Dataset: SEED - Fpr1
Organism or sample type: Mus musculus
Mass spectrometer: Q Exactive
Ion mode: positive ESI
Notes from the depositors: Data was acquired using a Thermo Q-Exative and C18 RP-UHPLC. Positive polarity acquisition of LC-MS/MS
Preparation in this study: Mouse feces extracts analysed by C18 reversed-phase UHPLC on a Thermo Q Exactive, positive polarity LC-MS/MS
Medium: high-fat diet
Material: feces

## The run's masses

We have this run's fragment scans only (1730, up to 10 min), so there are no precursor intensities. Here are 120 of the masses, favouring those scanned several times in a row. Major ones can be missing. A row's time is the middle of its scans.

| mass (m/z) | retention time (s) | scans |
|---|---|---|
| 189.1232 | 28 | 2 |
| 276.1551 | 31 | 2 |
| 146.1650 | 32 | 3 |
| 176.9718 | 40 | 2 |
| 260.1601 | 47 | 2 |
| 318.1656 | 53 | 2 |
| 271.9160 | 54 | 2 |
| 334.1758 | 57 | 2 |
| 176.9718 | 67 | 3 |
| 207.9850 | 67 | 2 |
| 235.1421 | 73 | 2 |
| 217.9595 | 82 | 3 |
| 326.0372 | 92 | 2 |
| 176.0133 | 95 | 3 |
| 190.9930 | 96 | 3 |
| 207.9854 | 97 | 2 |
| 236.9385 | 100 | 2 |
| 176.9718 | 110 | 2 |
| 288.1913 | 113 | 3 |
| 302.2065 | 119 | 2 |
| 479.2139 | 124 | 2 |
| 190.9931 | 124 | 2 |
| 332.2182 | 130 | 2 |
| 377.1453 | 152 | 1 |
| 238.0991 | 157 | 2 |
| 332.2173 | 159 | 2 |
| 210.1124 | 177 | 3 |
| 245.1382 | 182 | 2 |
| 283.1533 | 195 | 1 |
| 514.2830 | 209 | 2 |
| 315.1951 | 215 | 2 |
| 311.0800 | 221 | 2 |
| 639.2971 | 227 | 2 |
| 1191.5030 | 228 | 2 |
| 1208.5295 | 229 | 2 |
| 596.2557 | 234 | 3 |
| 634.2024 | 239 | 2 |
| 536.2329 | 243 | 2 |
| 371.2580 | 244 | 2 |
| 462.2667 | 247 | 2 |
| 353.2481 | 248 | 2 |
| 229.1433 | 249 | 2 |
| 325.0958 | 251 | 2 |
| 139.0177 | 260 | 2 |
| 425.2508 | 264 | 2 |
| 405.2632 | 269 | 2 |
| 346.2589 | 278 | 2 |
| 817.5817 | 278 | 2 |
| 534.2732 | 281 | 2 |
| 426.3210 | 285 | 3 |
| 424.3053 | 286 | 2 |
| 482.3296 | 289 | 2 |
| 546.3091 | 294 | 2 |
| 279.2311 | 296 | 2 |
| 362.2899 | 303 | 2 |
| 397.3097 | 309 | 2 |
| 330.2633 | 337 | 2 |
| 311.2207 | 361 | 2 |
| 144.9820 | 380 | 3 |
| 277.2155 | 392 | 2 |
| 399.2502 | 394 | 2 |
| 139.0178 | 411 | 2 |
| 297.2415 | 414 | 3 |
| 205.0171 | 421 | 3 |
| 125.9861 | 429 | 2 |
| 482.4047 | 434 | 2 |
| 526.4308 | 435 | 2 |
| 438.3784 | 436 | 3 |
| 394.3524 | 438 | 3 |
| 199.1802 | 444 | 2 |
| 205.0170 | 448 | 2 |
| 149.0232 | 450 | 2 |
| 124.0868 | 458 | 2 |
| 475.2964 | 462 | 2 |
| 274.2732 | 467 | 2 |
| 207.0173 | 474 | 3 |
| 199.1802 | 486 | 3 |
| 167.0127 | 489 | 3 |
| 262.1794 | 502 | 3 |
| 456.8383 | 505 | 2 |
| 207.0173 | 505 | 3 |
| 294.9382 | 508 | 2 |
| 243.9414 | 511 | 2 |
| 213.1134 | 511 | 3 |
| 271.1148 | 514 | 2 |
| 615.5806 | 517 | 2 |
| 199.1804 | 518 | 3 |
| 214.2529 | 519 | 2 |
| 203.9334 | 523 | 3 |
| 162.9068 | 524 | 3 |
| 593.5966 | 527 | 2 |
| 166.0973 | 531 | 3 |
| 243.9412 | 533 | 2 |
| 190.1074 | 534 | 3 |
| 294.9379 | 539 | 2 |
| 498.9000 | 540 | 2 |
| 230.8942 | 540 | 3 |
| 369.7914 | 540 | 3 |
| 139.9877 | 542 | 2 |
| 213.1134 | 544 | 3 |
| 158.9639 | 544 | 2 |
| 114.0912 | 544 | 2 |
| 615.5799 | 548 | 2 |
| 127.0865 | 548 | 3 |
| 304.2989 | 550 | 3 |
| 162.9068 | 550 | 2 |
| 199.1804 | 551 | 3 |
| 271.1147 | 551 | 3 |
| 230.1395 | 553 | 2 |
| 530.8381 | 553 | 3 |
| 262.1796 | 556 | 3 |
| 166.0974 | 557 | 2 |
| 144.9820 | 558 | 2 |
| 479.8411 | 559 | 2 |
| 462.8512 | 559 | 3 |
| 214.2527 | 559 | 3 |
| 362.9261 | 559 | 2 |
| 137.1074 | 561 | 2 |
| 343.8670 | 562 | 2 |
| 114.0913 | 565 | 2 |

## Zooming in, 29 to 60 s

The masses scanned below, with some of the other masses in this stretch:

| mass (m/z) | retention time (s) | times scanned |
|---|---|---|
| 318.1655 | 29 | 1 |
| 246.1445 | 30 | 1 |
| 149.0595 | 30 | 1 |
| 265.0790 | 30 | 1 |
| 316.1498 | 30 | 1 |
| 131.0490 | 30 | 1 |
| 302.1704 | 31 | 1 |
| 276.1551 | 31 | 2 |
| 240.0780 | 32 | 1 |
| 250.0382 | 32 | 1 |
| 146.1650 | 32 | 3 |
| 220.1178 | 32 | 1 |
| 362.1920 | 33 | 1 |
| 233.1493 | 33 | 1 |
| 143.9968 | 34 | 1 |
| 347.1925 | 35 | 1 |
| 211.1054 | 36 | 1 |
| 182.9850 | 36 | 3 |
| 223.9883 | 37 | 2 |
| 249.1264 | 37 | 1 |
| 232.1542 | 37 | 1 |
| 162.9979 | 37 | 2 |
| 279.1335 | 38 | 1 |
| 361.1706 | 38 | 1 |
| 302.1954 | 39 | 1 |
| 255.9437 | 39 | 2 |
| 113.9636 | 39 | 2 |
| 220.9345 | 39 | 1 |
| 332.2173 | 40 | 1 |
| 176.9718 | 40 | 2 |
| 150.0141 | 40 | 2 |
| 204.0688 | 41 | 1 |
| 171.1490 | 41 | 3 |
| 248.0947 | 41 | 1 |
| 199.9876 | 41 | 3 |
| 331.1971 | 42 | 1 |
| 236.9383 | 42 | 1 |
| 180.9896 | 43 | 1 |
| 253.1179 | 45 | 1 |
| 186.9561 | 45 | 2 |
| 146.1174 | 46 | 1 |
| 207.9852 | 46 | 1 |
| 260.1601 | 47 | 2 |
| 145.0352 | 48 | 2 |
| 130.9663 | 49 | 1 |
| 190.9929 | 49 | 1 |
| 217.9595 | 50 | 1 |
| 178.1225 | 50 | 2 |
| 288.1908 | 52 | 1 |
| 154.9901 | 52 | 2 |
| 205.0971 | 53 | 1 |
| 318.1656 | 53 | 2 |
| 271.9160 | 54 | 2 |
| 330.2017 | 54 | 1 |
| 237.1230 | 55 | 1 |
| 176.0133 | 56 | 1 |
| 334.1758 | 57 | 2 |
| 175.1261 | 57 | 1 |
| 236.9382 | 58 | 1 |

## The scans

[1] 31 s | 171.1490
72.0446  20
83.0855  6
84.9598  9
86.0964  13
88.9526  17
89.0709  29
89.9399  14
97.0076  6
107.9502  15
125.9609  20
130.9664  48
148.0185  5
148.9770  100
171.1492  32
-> Ion formula probably C9H19N2O+. Much of the strong signal is not assigned to this ion.

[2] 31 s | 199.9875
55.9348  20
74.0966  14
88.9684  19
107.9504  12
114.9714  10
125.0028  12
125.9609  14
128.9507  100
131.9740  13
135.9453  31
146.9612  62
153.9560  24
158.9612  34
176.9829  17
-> Reads as inorganic or metal-containing ion.

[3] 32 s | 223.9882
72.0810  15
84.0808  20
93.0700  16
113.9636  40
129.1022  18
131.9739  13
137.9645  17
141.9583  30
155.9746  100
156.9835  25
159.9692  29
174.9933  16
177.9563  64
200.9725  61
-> Reads as inorganic or metal-containing ion.

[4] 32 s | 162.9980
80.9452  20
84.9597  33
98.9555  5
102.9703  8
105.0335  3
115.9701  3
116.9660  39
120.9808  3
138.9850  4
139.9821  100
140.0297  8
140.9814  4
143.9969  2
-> Reads as inorganic or metal-containing ion. A better scan would help confirm this.

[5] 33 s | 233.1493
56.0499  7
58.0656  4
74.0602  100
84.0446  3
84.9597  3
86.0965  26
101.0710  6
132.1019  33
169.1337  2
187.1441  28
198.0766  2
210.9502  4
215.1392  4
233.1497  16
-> Peaks explained: 187.1441 C9H19N2O2+, 132.1019 C6H14NO2+, 86.0965 C5H12N+, 74.0602 C3H8NO+. C10H21N2O4+; most likely C10H20N2O4 as [M+H]+. No structure assigned. Class: Carboxylic acids and derivatives.

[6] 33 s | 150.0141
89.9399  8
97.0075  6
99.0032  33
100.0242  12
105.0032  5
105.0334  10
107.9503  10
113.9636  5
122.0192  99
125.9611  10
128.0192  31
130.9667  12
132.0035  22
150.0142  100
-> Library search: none. No confident formula. Precursor loses H2O to 132.0035, CO to 122.0192.

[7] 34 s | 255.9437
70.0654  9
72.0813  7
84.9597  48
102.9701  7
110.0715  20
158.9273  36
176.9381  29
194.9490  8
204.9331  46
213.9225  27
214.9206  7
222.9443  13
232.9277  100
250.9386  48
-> Reads as inorganic or metal-containing ion.

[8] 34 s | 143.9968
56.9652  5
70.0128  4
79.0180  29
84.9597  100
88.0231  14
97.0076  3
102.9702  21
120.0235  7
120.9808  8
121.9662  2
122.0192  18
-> Reads as inorganic or metal-containing ion. A better scan would help confirm this.

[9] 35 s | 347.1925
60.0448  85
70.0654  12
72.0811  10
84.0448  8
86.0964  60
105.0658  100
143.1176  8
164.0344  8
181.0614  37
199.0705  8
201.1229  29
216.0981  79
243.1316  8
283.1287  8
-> C14H27N4O6+; most likely C14H26N4O6 as [M+H]+. No structure assigned. Class: Carboxylic acids and derivatives.
Possible structures for C14H26N4O6 [M+H]+ (probability): Ser-Gln-Leu, CC(C)CC(NC(=O)C(CCC(N)=O)NC(=O)C(N)CO)C(=O)O, p=0.27 | Ser-Gln-Ile, CCC(C)C(NC(=O)C(CCC(N)=O)NC(=O)C(N)CO)C(=O)O, p=0.08 | something else, p=0.65

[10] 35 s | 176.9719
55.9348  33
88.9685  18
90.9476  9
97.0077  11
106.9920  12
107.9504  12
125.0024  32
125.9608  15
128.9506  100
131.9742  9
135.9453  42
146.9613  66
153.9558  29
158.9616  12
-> Reads as inorganic or metal-containing ion.

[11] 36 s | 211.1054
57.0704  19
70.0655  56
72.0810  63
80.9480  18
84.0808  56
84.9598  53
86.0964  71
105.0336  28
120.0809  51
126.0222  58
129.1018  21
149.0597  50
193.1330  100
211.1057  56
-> Ion formula probably C8H16N2NaO3+. Class: Carboxylic acids and derivatives.
Possible structures for C8H16N2O3 [M+Na]+ (probability): N-alpha-acetyllysine, CC(=O)NC(CCCCN)C(=O)O, p=0.21 | something else, p=0.79

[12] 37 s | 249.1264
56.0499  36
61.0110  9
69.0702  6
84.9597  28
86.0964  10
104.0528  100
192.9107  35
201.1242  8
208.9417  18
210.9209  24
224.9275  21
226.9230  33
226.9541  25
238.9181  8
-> Peaks explained: 104.0528 C4H10NS+, 86.0964 C5H12N+, 56.0499 C3H6N+. Tentatively met-val, CSCCC(N)C(=O)NC(C(=O)O)C(C)C or a related isomer (C10H20N2O3S, [M+H]+). Much of the strong signal is not assigned to this ion.

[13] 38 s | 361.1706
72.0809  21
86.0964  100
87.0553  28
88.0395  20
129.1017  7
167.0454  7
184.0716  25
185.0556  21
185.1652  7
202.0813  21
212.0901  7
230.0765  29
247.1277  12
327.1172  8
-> Assigned product ions: 230.0765 C8H12N3O5+, 184.0716 C7H10N3O3+, 87.0553 C3H7N2O+, 86.0964 C5H12N+. Tentatively Leu-Asn-Asp, CC(C)CC(N)C(=O)NC(CC(N)=O)C(=O)NC(CC(=O)O)C(=O)O or a related isomer (C14H24N4O7, [M+H]+). Class: Polypeptides.

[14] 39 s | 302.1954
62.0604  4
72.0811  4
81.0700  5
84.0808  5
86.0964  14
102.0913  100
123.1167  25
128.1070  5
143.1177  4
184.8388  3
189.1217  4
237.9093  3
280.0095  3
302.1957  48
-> [M+H]+ of C15H27NO5; best candidate, uncertain: CC1(C)CC(OC(=O)CCC(=O)O)CC(C)(C)N1CCO.
Possible structures for C15H27NO5 [M+H]+ (probability): CC1(C)CC(OC(=O)CCC(=O)O)CC(C)(C)N1CCO, p=0.63 | CC1(C)CC(O)CC(C)(C)N1CCOC(=O)CCC(=O)O, p=0.05 | CCON1C(C)(C)CC(OC(=O)CCC(=O)O)CC1(C)C, p=0.04 | CC(O)N1C(C)(C)CC(OC(=O)CCC(=O)O)CC1(C)C, p=0.03 | something else, p=0.25

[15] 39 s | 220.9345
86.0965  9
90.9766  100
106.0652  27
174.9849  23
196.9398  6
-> Reads as inorganic or metal-containing ion.

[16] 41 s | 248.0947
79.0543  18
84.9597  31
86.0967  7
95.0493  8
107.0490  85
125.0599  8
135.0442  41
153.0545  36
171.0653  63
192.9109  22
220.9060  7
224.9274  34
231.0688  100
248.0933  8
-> Ion formula probably C10H18NO4S+.

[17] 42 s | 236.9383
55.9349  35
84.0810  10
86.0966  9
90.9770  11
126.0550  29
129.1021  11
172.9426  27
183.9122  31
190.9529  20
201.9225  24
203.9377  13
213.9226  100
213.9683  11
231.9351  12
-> Reads as inorganic or metal-containing ion.

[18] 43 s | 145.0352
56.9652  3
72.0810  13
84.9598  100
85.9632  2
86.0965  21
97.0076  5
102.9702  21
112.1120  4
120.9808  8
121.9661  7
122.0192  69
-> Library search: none. No confident formula.

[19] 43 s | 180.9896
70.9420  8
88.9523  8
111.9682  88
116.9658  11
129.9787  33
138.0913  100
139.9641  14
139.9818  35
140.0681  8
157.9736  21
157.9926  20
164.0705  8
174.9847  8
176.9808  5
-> Reads as inorganic or metal-containing ion.

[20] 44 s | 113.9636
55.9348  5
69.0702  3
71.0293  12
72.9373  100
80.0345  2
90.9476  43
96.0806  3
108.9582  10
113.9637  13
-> Likely iron adduct ion: FeC2H4NO+.

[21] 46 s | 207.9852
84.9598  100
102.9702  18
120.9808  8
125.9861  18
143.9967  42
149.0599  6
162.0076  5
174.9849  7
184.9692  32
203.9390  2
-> Reads as inorganic or metal-containing ion.

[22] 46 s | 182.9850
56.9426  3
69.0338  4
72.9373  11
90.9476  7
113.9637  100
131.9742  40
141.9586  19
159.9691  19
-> Reads as inorganic or metal-containing ion.

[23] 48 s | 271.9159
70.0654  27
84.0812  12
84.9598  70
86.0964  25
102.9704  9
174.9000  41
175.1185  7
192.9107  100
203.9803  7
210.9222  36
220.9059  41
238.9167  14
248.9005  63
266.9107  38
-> Reads as inorganic or metal-containing ion.

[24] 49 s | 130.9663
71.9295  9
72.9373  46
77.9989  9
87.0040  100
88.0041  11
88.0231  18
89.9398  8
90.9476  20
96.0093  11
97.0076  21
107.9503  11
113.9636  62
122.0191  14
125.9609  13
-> Likely iron adduct ion: FeC2H5NO2+.

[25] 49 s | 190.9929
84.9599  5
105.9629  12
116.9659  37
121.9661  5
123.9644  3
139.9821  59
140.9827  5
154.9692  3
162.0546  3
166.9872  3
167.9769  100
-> Reads as inorganic or metal-containing ion.

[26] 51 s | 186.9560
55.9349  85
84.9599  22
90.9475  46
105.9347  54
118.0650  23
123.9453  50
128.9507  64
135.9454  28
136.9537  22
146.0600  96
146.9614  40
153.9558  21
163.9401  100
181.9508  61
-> Reads as inorganic or metal-containing ion.

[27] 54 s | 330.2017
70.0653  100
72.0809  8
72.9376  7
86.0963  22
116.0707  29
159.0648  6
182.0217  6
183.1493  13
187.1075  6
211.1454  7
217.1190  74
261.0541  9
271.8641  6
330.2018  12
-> Assigned ions: 217.1190 C9H17N2O4+, 183.1493 C10H19N2O+, 116.0707 C5H10NO2+, 86.0963 C5H12N+, 72.0809 C4H10N+, 70.0653 C4H8N+. Tentatively Ile-Pro-Thr, CCC(C)C(N)C(=O)N1CCCC1C(=O)NC(C(=O)O)C(C)O or a related isomer (C15H27N3O5, [M+H]+). Class: Carboxylic acids and derivatives.

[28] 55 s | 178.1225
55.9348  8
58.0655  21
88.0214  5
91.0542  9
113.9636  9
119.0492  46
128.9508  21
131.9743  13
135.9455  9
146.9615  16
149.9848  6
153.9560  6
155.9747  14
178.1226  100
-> Assigned product ions: 119.0492 C8H7O+, 91.0542 C7H7+, 58.0655 C3H8N+. Likely trimethyl(phenacyl)azanium, C[N+](C)(C)CC(=O)c1ccccc1 (C11H16NO, [M]+).

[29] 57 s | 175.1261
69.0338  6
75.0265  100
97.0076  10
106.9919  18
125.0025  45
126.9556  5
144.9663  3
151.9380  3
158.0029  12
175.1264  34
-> C8H19N2S+; most likely C8H18N2S as [M+H]+. No structure assigned.
Possible structures for C8H18N2S [M+H]+ (probability): N-(2-methylsulfanylethyl)piperidin-4-amine, CSCCNC1CCNCC1, p=0.39 | something else, p=0.61

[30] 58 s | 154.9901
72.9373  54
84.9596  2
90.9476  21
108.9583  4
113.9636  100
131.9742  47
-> Reads as inorganic or metal-containing ion.

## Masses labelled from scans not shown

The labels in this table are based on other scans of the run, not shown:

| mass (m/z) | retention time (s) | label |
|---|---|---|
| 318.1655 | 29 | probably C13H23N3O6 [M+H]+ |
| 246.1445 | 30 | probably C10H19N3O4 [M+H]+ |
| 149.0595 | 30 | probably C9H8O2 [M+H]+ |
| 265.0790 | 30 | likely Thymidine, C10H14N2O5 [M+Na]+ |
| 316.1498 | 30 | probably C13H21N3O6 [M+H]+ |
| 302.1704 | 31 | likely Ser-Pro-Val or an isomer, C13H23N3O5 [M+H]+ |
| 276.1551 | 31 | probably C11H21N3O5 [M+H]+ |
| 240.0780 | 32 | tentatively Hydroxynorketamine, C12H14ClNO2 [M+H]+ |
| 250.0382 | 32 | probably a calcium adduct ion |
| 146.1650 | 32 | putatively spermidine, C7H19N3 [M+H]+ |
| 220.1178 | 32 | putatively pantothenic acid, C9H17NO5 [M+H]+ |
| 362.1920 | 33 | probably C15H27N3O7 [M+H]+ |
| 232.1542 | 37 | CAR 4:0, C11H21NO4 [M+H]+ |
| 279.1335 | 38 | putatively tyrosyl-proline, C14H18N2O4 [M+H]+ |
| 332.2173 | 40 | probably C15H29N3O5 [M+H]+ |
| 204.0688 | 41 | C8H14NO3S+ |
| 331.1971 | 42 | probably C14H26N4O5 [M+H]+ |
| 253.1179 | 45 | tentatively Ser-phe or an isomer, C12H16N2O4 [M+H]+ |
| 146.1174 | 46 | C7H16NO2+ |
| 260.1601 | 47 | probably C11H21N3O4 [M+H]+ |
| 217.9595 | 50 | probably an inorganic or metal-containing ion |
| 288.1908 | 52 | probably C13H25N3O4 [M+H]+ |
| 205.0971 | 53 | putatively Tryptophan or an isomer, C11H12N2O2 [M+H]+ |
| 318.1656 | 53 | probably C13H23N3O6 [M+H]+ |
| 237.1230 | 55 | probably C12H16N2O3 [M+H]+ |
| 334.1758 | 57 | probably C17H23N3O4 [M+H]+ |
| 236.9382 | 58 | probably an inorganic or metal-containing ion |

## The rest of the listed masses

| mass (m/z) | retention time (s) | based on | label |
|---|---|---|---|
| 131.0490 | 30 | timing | probably [M+H-H2O]+ of the molecule that gives 149.0595 (C9H8O2) |
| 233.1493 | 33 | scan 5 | probably C10H20N2O4 [M+H]+ |
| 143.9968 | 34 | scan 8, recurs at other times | probably an inorganic or metal-containing ion (perhaps background, or a peak's tail) |
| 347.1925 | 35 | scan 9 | probably C14H26N4O6 [M+H]+ |
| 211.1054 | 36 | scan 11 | tentatively C8H16N2NaO3+ |
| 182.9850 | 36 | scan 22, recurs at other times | probably an inorganic or metal-containing ion (perhaps background, or a peak's tail) |
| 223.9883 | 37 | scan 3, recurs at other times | probably an inorganic or metal-containing ion (perhaps background, or a peak's tail) |
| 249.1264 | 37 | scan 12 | tentatively met-val or an isomer, C10H20N2O3S [M+H]+ (the spectrum may be mixed) |
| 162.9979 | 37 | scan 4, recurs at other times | probably an inorganic or metal-containing ion (perhaps background, or a peak's tail) |
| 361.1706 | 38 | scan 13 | tentatively Leu-Asn-Asp or an isomer, C14H24N4O7 [M+H]+ |
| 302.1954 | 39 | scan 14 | tentatively CC1(C)CC(OC(=O)CCC(=O)O)CC(C)(C)N1CCO, C15H27NO5 [M+H]+, usually a lab contaminant |
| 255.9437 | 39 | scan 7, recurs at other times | probably an inorganic or metal-containing ion (perhaps background, or a peak's tail) |
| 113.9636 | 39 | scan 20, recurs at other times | probably an iron adduct ion (perhaps background, or a peak's tail) |
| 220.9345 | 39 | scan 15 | probably an inorganic or metal-containing ion |
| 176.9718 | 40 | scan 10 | probably an inorganic or metal-containing ion |
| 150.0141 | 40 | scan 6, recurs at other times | unlabelled (perhaps background, or a peak's tail) |
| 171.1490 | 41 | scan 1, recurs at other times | tentatively C9H19N2O+ (the spectrum may be mixed) (perhaps background, or a peak's tail) |
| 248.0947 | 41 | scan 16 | tentatively C10H18NO4S+ |
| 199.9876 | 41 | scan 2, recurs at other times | probably an inorganic or metal-containing ion (perhaps background, or a peak's tail) |
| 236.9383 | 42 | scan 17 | probably an inorganic or metal-containing ion |
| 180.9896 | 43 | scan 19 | probably an inorganic or metal-containing ion |
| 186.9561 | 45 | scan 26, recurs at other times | probably an inorganic or metal-containing ion (perhaps background, or a peak's tail) |
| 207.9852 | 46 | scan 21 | probably an inorganic or metal-containing ion |
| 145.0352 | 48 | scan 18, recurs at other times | unlabelled (perhaps background, or a peak's tail) |
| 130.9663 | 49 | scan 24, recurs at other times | probably an iron adduct ion (perhaps background, or a peak's tail) |
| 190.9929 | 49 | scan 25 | probably an inorganic or metal-containing ion |
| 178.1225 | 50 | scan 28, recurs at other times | likely trimethyl(phenacyl)azanium, C11H16NO [M]+ (perhaps background, or a peak's tail) |
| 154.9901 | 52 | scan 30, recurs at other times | probably an inorganic or metal-containing ion (perhaps background, or a peak's tail) |
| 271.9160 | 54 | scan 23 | probably an inorganic or metal-containing ion |
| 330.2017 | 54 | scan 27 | tentatively Ile-Pro-Thr or an isomer, C15H27N3O5 [M+H]+ |
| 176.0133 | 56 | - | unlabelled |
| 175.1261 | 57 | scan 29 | probably C8H18N2S [M+H]+ |

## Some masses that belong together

- At 30 s, 2 masses probably come from one molecule, C9H8O2: 149.0595 [M+H]+ and 131.0490 [M+H-H2O]+.